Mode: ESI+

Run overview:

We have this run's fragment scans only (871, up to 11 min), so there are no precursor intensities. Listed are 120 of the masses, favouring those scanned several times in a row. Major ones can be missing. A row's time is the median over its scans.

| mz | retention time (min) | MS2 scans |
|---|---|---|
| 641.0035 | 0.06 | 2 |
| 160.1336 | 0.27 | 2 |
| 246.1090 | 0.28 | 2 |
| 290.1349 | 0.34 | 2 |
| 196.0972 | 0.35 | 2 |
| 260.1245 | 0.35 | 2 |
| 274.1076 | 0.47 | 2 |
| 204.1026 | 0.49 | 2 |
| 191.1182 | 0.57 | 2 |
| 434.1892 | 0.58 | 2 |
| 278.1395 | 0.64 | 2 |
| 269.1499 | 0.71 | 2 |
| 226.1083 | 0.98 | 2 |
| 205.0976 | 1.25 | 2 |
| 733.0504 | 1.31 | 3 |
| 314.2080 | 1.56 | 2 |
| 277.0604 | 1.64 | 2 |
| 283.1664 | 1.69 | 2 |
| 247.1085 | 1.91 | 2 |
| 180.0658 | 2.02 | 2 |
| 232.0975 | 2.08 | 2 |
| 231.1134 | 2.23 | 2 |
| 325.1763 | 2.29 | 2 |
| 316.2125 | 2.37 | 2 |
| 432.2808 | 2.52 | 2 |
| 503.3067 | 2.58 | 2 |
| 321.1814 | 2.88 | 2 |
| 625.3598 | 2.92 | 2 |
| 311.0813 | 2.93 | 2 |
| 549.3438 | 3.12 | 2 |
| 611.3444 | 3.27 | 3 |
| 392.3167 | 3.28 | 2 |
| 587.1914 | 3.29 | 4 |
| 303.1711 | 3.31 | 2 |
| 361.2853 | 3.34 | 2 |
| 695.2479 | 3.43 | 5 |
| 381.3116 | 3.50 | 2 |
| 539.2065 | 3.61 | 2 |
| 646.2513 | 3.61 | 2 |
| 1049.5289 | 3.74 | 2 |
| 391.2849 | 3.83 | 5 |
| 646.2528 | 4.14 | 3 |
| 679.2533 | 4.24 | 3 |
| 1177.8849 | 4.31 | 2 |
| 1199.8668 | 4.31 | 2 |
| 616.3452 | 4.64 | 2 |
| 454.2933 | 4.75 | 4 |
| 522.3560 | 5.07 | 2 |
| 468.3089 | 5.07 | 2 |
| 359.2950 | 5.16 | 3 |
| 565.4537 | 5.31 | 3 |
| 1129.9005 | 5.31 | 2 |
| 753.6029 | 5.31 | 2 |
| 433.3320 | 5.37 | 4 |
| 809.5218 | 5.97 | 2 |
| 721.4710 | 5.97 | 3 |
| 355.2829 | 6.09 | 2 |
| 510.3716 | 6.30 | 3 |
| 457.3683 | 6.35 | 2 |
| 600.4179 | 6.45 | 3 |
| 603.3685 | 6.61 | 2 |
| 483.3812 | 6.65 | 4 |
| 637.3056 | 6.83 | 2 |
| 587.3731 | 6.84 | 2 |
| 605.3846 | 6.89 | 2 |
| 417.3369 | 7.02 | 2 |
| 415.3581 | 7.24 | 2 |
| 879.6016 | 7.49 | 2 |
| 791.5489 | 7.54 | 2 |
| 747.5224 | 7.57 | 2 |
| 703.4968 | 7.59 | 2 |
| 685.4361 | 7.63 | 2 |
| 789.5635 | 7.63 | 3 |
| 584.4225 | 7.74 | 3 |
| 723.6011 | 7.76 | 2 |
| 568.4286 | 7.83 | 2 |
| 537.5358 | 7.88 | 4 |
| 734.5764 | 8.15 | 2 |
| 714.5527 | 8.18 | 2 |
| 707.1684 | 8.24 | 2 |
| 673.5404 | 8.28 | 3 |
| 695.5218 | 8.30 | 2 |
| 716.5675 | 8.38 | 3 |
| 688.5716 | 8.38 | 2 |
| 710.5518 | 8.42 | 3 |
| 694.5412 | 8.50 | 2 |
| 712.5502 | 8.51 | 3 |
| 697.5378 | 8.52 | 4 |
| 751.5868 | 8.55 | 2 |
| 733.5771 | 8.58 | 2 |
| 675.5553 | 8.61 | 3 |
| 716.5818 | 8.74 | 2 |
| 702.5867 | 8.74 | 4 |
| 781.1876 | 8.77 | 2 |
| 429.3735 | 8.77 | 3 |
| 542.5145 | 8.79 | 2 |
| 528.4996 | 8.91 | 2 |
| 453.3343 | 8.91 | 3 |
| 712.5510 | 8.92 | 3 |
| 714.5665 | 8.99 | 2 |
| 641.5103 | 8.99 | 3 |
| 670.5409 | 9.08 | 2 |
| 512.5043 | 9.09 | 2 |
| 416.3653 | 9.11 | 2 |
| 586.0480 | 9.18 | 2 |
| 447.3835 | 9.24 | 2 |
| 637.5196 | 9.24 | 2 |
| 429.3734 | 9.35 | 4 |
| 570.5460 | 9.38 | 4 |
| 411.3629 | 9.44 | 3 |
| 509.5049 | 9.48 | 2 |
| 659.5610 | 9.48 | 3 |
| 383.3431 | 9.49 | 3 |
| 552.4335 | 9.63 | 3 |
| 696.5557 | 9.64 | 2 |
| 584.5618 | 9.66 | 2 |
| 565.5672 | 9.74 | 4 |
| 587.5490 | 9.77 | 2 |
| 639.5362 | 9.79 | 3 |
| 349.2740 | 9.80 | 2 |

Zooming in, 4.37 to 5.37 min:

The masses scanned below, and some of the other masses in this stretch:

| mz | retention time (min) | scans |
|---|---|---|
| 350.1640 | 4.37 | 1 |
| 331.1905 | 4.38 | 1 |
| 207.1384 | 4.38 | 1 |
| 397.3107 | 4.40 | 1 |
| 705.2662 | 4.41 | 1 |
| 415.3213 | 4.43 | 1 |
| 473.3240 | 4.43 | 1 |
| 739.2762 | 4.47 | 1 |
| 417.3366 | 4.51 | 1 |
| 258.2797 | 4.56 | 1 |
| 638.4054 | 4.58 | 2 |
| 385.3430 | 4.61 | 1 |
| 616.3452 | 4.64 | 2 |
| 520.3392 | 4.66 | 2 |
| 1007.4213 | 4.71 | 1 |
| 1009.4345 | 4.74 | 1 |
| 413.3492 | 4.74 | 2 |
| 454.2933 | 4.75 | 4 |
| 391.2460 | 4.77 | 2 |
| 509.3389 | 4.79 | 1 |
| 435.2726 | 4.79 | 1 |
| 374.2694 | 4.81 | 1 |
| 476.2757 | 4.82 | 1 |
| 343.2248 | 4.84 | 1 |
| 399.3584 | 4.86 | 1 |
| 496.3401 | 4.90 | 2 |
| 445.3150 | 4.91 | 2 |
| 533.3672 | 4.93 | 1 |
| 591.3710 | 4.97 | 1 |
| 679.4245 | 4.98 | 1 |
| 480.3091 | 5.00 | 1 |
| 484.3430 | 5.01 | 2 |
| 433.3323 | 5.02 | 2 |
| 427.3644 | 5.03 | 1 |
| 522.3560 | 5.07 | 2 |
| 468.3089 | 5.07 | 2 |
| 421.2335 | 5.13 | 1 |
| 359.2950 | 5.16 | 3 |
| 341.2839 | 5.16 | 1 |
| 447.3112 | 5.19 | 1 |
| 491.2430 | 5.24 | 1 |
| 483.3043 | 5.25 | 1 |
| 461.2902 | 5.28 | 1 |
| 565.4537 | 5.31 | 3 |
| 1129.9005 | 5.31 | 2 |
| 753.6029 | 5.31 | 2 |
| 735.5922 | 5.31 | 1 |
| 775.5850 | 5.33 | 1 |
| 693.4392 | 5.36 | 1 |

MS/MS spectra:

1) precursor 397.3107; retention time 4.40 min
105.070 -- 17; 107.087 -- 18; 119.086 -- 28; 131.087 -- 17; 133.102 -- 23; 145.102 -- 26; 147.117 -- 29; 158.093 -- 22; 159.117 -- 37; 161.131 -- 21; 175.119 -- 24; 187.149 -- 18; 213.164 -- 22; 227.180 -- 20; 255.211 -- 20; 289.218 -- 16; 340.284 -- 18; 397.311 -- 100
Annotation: Likely formula C27H44O4 ([M+H-2H2O]+, ion C27H41O2+). Estimated probability 0.76. Likely class: Steroids and steroid derivatives.
Annotated peaks: 397.311 precursor; 289.218 C19H29O2+; 255.211 C19H27+; 227.180 C17H23+; 213.164 C16H21+; 187.149 C14H19+; 159.117 C12H15+; 147.117 C11H15+; 145.102 C11H13+; 133.102 C10H13+; 131.087 C10H11+; 119.086 C9H11+; 107.087 C8H11+; 105.070 C8H9+

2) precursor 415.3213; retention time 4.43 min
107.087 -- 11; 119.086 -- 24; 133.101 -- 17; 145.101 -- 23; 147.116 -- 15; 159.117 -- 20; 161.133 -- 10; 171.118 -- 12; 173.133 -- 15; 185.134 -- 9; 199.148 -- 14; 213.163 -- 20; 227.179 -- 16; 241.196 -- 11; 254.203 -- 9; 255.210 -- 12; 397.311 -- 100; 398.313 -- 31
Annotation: Appears at about the same time as scan 1, and the two masses fit one molecule, C27H44O4, as [M+H-2H2O]+ there and [M+H-H2O]+ here. From this scan alone: [M+H-2H2O]+, C27H46O5, CC(CCCC(C)C1CCC2C3C(O)CC4CC(O)CCC4(C)C3CC(O)C12C)C(=O)O, trihydroxycholestanoic acid [level 2].
Annotated peaks: 397.311 C27H41O2+ loss of H2O; 241.196 C18H25+; 199.148 C15H19+; 185.134 C14H17+; 173.133 C13H17+; 171.118 C13H15+; 161.133 C12H17+; 159.117 C12H15+; 147.116 C11H15+; 145.101 C11H13+; 133.101 C10H13+; 119.086 C9H11+; 107.087 C8H11+

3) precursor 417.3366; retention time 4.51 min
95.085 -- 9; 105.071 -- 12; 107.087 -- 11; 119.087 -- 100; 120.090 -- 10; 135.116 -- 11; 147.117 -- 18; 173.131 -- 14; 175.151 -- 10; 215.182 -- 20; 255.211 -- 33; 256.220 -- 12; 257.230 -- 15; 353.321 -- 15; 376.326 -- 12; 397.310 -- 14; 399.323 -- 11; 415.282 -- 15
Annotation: The ion is C27H45O3+. Estimated probability 1.00.
Possible structures for C27H44O3 [M+H]+ (probability): Calcitriol, C=C1C(=CC=C2CCCC3(C)C2CCC3C(C)CCCC(C)(C)O)CC(O)CC1O 0.34; Secalciferol, C=C1CCC(O)CC1=CC=C1CCCC2(C)C1CCC2C(C)CCC(O)C(C)(C)O 0.20; Tacalcitol, C=C1C(=CC=C2CCCC3(C)C2CCC3C(C)CCC(O)C(C)C)CC(O)CC1O 0.12; CC(C)=CC1OC2CC3C4CCC5CC(O)CCC5(C)C4CCC3(C)C2C(C)C1O 0.03; something else 0.31
Annotated peaks: 353.321 C26H41+ loss of CH2O2 + H2O; 256.220 C19H28+•; 255.211 C19H27+; 147.117 C11H15+; 119.087 C9H11+; 105.071 C8H9+

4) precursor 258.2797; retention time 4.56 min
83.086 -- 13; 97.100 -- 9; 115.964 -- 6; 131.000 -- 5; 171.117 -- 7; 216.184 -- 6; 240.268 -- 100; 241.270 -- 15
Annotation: Formula: undetermined. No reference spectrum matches.

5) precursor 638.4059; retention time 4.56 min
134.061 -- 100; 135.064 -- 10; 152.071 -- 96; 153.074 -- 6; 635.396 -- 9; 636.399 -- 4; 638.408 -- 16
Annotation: Likely formula C38H55NO7 ([M+H]+, ion C38H56NO7+). Estimated probability 0.96. Likely class: Prenol lipids.
Possible structures for C38H55NO7 [M+H]+ (probability): CNc1ccccc1C(=O)OC1CC2(C)C(O)CC3(C)C(C(=O)CC4C5(C)CCC(O)C(C)(CO)C5CCC43C)C2CC1(C)C=O 0.44; CNc1ccccc1C(=O)OC1CC2(C)C(O)CC3(C)C4(C)CCC5C(C)(CO)C(O)CCC5(C)C4CC4OC43C2CC1(C)C=O 0.18; something else 0.38
Annotated peaks: 638.408 precursor; 152.071 C8H10NO2+; 134.061 C8H8NO+

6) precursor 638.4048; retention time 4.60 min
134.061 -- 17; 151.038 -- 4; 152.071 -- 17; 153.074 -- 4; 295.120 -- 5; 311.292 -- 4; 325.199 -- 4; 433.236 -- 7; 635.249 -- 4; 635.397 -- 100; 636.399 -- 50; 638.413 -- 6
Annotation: The ion is C38H56NO7+. A better scan would help confirm this. Some main peaks are unassigned, so the spectrum may be mixed.

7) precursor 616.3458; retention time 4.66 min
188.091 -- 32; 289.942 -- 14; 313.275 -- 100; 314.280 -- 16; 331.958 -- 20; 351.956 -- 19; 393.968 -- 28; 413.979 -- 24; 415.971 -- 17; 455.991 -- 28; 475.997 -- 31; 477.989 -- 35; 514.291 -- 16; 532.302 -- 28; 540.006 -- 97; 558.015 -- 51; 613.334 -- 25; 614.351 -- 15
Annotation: The ion is C27H55NO12P+. Some main peaks are unassigned, so the spectrum may be mixed.

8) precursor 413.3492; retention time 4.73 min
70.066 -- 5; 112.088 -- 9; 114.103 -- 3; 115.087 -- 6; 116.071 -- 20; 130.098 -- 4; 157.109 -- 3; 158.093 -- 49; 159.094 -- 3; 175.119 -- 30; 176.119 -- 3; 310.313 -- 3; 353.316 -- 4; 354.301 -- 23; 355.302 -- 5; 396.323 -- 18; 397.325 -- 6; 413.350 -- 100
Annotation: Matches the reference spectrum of C16:0 N-Acyl Arginine. Formula C22H44N4O3, ion [M+H]+, structure CCCCCCCCCCCCCCCC(=O)NC(CCCN=C(N)N)C(=O)O. Branching and double-bond position are not determined by this spectrum.
Annotated peaks: 413.350 precursor; 396.323 C22H42N3O3+ loss of NH3; 354.301 C21H40NO3+ loss of CH5N3; 353.316 C21H41N2O2+ loss of CH4N2O; 310.313 C20H40NO+; 176.119 C10H14N3+; 175.119 C6H15N4O2+; 158.093 C6H12N3O2+; 157.109 C6H13N4O+; 130.098 C5H12N3O+; 116.071 C5H10NO2+; 115.087 C5H11N2O+; 114.103 C5H12N3+; 112.088 C5H10N3+

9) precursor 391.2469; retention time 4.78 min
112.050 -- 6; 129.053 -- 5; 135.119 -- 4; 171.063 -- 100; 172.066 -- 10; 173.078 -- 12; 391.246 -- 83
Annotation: Likely formula C21H36O5 ([M+Na]+, ion C21H36NaO5+). Estimated probability 0.74.
Annotated peaks: 391.246 precursor; 171.063 C6H12NaO4+; 129.053 C4H10NaO3+

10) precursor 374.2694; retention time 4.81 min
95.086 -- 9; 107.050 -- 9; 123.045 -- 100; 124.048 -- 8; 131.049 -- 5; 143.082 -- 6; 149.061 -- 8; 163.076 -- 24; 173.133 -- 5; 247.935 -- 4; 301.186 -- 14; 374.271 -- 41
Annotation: The ion is C23H36NO3+. Estimated probability 1.00.
Annotated peaks: 374.271 precursor; 173.133 C13H17+; 163.076 C10H11O2+; 149.061 C9H9O2+; 131.049 C9H7O+; 123.045 C7H7O2+; 107.050 C7H7O+; 95.086 C7H11+

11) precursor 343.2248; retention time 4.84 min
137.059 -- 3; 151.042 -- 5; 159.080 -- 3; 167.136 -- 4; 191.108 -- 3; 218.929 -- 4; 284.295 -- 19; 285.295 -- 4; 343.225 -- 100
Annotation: The ion is C20H32NaO3+. This ion alone may not settle the call.

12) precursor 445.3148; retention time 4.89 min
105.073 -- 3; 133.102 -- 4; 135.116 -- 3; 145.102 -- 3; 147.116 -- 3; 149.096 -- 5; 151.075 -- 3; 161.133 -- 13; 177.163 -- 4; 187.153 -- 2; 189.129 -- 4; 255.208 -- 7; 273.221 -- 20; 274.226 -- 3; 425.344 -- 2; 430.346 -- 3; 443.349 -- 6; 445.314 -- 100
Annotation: By mass alone: 161.133 C12H17+, 145.102 C11H13+. Formula: undetermined. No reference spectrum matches.

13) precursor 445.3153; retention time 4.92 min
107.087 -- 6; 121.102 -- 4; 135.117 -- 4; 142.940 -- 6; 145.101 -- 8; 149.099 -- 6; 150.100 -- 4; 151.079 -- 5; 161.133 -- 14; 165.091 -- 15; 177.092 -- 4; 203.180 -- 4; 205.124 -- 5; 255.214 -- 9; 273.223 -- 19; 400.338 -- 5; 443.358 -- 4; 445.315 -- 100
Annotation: By mass alone: 161.133 C12H17+, 121.102 C9H13+, 107.087 C8H11+. Formula: undetermined. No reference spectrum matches.

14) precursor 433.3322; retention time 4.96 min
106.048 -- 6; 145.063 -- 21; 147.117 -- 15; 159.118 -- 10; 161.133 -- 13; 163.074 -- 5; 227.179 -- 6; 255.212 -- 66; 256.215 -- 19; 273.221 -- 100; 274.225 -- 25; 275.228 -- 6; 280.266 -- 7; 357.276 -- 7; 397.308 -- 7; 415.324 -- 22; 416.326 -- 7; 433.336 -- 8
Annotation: Likely formula C27H44O4 ([M+H]+, ion C27H45O4+).

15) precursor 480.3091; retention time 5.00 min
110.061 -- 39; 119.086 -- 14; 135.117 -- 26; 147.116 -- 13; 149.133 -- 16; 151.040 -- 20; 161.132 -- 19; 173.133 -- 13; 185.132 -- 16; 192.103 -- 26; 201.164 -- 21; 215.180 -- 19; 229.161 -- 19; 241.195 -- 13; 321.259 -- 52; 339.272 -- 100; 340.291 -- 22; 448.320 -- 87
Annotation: The ion is C23H47NO7P+. A better scan would help confirm this. Estimated probability 0.97.
Annotated peaks: 215.180 C16H23+; 201.164 C15H21+; 192.103 C11H14NO2+; 173.133 C13H17+; 161.132 C12H17+; 151.040 C8H7O3+; 149.133 C11H17+; 135.117 C10H15+; 119.086 C9H11+; 110.061 C6H8NO+

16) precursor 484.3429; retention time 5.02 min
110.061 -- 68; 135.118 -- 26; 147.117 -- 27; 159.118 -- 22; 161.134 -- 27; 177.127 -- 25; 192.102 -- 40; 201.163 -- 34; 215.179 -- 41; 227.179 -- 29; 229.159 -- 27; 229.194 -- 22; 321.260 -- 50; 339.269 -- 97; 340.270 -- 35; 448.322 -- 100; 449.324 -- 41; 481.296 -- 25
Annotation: Likely formula C30H45NO4 ([M+H]+, ion C30H46NO4+). Estimated probability 0.97.
Possible structures for C30H45NO4 [M+H]+ (probability): CC(CCC(=O)Nc1ccccc1O)C1CCC2C3CCC4CC(O)CCC4(C)C3CC(O)C12C (in silico) 0.13; something else 0.87
Annotated peaks: 448.322 C30H42NO2+ loss of 2 H2O; 339.269 C24H35O+; 321.260 C24H33+; 229.159 C16H21O+; 192.102 C11H14NO2+; 177.127 C12H17O+; 161.134 C12H17+; 159.118 C12H15+; 147.117 C11H15+; 135.118 C10H15+; 110.061 C6H8NO+

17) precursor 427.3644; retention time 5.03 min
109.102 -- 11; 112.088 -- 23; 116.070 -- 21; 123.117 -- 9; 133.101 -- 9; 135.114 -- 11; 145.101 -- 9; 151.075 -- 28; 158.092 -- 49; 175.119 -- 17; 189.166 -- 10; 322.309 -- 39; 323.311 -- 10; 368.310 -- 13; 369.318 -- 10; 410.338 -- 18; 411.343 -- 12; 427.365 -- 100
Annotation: Likely formula C23H46N4O3 ([M+H]+, ion C23H47N4O3+). Estimated probability 0.78.
Annotated peaks: 427.365 precursor; 410.338 C23H44N3O3+ loss of NH3; 175.119 C6H15N4O2+; 145.101 C11H13+; 123.117 C9H15+; 116.070 C5H10NO2+; 112.088 C5H10N3+; 109.102 C8H13+

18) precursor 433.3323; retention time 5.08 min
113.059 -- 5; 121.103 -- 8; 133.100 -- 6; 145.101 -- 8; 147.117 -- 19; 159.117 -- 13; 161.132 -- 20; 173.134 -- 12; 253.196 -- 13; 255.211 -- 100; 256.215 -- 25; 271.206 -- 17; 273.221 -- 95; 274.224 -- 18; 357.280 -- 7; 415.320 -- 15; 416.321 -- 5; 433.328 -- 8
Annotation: Tentatively Barbourgenin, CC1C2C(CC3C4CCC5CC(O)CCC5(C)C4CCC32C)OC12CCC(CO)CO2 or a related isomer (C27H44O4, [M+H]+). Estimated probability 0.50.
Annotated peaks: 433.328 precursor; 357.280 C24H37O2+ loss of C3H8O2; 273.221 C19H29O+; 271.206 C19H27O+; 255.211 C19H27+; 173.134 C13H17+; 161.132 C12H17+; 159.117 C12H15+; 147.117 C11H15+; 145.101 C11H13+; 121.103 C9H13+; 113.059 C6H9O2+

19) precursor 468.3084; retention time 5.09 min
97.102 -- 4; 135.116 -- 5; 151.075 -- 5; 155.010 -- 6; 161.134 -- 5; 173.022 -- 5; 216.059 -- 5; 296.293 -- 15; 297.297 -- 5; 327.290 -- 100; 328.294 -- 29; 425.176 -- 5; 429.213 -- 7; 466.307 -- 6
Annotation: LPE 17:0, C22H46NO7P, [M+H]+; lysophosphatidylethanolamine by its class-specific fragments. Branching and the place of the chain on the backbone are not determined.
Annotated peaks: 327.290 C20H39O3+; 173.022 C3H10O6P+; 155.010 C3H8O5P+; 151.075 C9H11O2+; 97.102 C7H13+

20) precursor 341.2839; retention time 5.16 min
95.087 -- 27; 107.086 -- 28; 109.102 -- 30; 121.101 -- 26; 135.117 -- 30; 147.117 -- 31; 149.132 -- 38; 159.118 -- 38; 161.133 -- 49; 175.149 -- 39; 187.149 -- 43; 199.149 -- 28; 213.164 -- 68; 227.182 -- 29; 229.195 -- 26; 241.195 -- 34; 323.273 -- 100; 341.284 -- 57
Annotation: The ion is C24H37O+. Estimated probability 1.00. Likely class: Steroids and steroid derivatives.
Annotated peaks: 341.284 precursor; 229.195 C17H25+; 213.164 C16H21+; 199.149 C15H19+; 187.149 C14H19+; 175.149 C13H19+; 161.133 C12H17+; 159.118 C12H15+; 149.132 C11H17+; 147.117 C11H15+; 135.117 C10H15+; 121.101 C9H13+; 109.102 C8H13+; 107.086 C8H11+; 95.087 C7H11+

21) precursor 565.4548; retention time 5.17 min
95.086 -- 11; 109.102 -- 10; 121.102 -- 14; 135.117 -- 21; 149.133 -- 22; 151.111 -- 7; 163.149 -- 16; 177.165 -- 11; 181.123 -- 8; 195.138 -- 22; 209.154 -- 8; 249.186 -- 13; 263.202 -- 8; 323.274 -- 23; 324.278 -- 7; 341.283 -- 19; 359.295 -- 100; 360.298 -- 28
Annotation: By mass alone: 163.149 C12H19+, 149.133 C11H17+, 135.117 C10H15+, 121.102 C9H13+, 109.102 C8H13+, 95.086 C7H11+. Formula: undetermined. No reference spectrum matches.

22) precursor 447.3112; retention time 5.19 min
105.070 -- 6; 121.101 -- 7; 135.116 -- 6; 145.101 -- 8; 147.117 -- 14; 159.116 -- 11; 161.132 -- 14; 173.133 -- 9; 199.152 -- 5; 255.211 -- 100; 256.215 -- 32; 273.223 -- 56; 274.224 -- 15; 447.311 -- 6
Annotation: By mass alone: 173.133 C13H17+, 147.117 C11H15+, 121.101 C9H13+, 105.070 C8H9+. Formula: undetermined. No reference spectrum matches.

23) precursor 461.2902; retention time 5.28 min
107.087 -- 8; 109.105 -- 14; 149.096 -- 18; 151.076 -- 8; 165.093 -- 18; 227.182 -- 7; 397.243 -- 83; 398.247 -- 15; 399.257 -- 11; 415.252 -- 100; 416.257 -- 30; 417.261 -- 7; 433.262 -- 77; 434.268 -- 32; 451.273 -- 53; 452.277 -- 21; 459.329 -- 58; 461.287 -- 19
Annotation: Tentative composition C27H41O6+. Some main peaks are unassigned, so the spectrum may be mixed.

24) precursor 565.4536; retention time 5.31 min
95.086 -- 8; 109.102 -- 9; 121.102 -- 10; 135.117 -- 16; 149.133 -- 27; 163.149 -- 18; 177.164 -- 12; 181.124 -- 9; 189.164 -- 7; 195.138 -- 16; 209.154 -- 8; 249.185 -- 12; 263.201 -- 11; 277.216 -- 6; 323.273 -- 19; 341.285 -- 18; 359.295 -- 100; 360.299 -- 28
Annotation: By mass alone: 163.149 C12H19+, 149.133 C11H17+, 135.117 C10H15+, 121.102 C9H13+, 109.102 C8H13+, 95.086 C7H11+. Formula: undetermined. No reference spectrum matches.

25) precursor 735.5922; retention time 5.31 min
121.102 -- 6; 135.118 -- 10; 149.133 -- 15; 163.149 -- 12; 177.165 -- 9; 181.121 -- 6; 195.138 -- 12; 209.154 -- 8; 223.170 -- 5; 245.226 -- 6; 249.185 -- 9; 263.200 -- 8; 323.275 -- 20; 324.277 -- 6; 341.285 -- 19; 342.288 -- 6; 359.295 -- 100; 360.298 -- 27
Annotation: Tentatively CC(CCC(=O)OC1CCC2(C)C(CCC3C2CCC2(C)C(C(C)CCC(=O)O)CCC32)C1)C1CCC2C3CCC4CC(O)CCC4(C)C3CCC12C or a related isomer (C48H78O5, [M+H]+). Estimated probability 0.51. Likely class: Steroids and steroid derivatives.
Possible structures for C48H78O5 [M+H]+ (probability): CC(CCC(=O)OC1CCC2(C)C(CCC3C2CCC2(C)C(C(C)CCC(=O)O)CCC32)C1)C1CCC2C3CCC4CC(O)CCC4(C)C3CCC12C 0.13; CC(CCC(=O)OC(=O)CCC(C)C1CCC2C3CCC4CC(O)CCC4(C)C3CCC12C)C1CCC2C3CCC4CC(O)CCC4(C)C3CCC12C 0.04; something else 0.83
Annotated peaks: 359.295 C24H39O2+; 341.285 C24H37O+; 323.275 C24H35+; 249.185 C16H25O2+; 245.226 C18H29+; 223.170 C14H23O2+; 209.154 C13H21O2+; 195.138 C12H19O2+; 177.165 C13H21+; 163.149 C12H19+; 149.133 C11H17+; 135.118 C10H15+; 121.102 C9H13+

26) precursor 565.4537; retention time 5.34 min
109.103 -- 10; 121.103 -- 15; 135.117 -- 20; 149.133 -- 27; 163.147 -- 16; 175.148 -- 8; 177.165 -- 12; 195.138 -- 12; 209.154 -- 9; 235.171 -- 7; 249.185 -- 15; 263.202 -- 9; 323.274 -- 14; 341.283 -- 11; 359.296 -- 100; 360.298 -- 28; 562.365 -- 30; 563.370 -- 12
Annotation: By mass alone: 149.133 C11H17+, 135.117 C10H15+. Formula: undetermined. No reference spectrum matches.

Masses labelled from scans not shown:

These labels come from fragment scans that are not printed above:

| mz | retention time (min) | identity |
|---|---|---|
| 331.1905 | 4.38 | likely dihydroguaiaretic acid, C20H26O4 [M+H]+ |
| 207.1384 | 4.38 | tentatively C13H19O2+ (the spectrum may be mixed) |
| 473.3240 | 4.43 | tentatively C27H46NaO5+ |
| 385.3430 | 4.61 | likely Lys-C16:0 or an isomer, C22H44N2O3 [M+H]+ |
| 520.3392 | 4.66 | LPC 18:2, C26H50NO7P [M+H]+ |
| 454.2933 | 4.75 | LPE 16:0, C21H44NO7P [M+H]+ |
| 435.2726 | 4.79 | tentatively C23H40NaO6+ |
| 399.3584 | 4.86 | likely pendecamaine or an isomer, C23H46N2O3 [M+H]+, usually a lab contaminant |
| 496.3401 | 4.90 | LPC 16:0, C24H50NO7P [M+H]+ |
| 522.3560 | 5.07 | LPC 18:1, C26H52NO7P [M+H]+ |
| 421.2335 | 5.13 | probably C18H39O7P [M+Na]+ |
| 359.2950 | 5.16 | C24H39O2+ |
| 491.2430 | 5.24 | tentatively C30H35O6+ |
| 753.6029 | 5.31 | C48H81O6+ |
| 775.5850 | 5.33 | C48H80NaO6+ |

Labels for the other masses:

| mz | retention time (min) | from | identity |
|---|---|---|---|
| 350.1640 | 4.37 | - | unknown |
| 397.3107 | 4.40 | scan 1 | probably C27H44O4 [M+H-2H2O]+ |
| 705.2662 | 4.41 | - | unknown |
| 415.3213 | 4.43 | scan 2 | putatively trihydroxycholestanoic acid, C27H46O5 [M+H-2H2O]+ |
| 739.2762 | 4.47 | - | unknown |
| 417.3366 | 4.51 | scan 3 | C27H45O3+ |
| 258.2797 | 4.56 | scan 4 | unknown |
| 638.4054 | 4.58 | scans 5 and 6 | probably C38H55NO7 [M+H]+ |
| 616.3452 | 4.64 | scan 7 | probably C27H55NO12P+ (the spectrum may be mixed) |
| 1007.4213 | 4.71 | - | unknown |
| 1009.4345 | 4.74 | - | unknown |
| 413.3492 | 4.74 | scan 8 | putatively C16:0 N-Acyl Arginine or an isomer, C22H44N4O3 [M+H]+ |
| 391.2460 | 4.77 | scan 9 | probably C21H36O5 [M+Na]+ |
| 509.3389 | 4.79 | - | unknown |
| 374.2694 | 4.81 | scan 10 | C23H36NO3+ |
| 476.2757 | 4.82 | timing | probably [M+Na]+ of the molecule that gives 454.2933 (LPE 16:0) |
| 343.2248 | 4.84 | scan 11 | probably C20H32NaO3+ |
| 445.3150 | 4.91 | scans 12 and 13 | unknown |
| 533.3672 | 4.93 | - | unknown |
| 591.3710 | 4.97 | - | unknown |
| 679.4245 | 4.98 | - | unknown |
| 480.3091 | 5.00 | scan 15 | probably C23H47NO7P+ |
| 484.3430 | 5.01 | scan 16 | probably C30H45NO4 [M+H]+ |
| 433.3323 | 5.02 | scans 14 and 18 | tentatively Barbourgenin or an isomer, C27H44O4 [M+H]+ |
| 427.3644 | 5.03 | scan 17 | probably C23H46N4O3 [M+H]+ |
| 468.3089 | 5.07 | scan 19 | LPE 17:0, C22H46NO7P [M+H]+ |
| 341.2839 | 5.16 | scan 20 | C24H37O+ |
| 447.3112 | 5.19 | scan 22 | unknown |
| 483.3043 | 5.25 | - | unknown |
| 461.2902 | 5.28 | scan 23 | tentatively C27H41O6+ (the spectrum may be mixed) |
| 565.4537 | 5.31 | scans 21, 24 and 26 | unknown |
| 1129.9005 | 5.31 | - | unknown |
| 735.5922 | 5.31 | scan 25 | tentatively CC(CCC(=O)OC1CCC2(C)C(CCC3C2CCC2(C)C(C(C)CCC(=O)O)CCC32)C1)C1CCC2C3CCC4CC(O)CCC4(C)C3CCC12C or an isomer, C48H78O5 [M+H]+ |
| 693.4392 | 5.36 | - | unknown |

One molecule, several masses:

- At 4.75 min, 2 masses probably come from one molecule, LPE 16:0 (C21H44NO7P): 454.2933 [M+H]+ and 476.2757 [M+Na]+.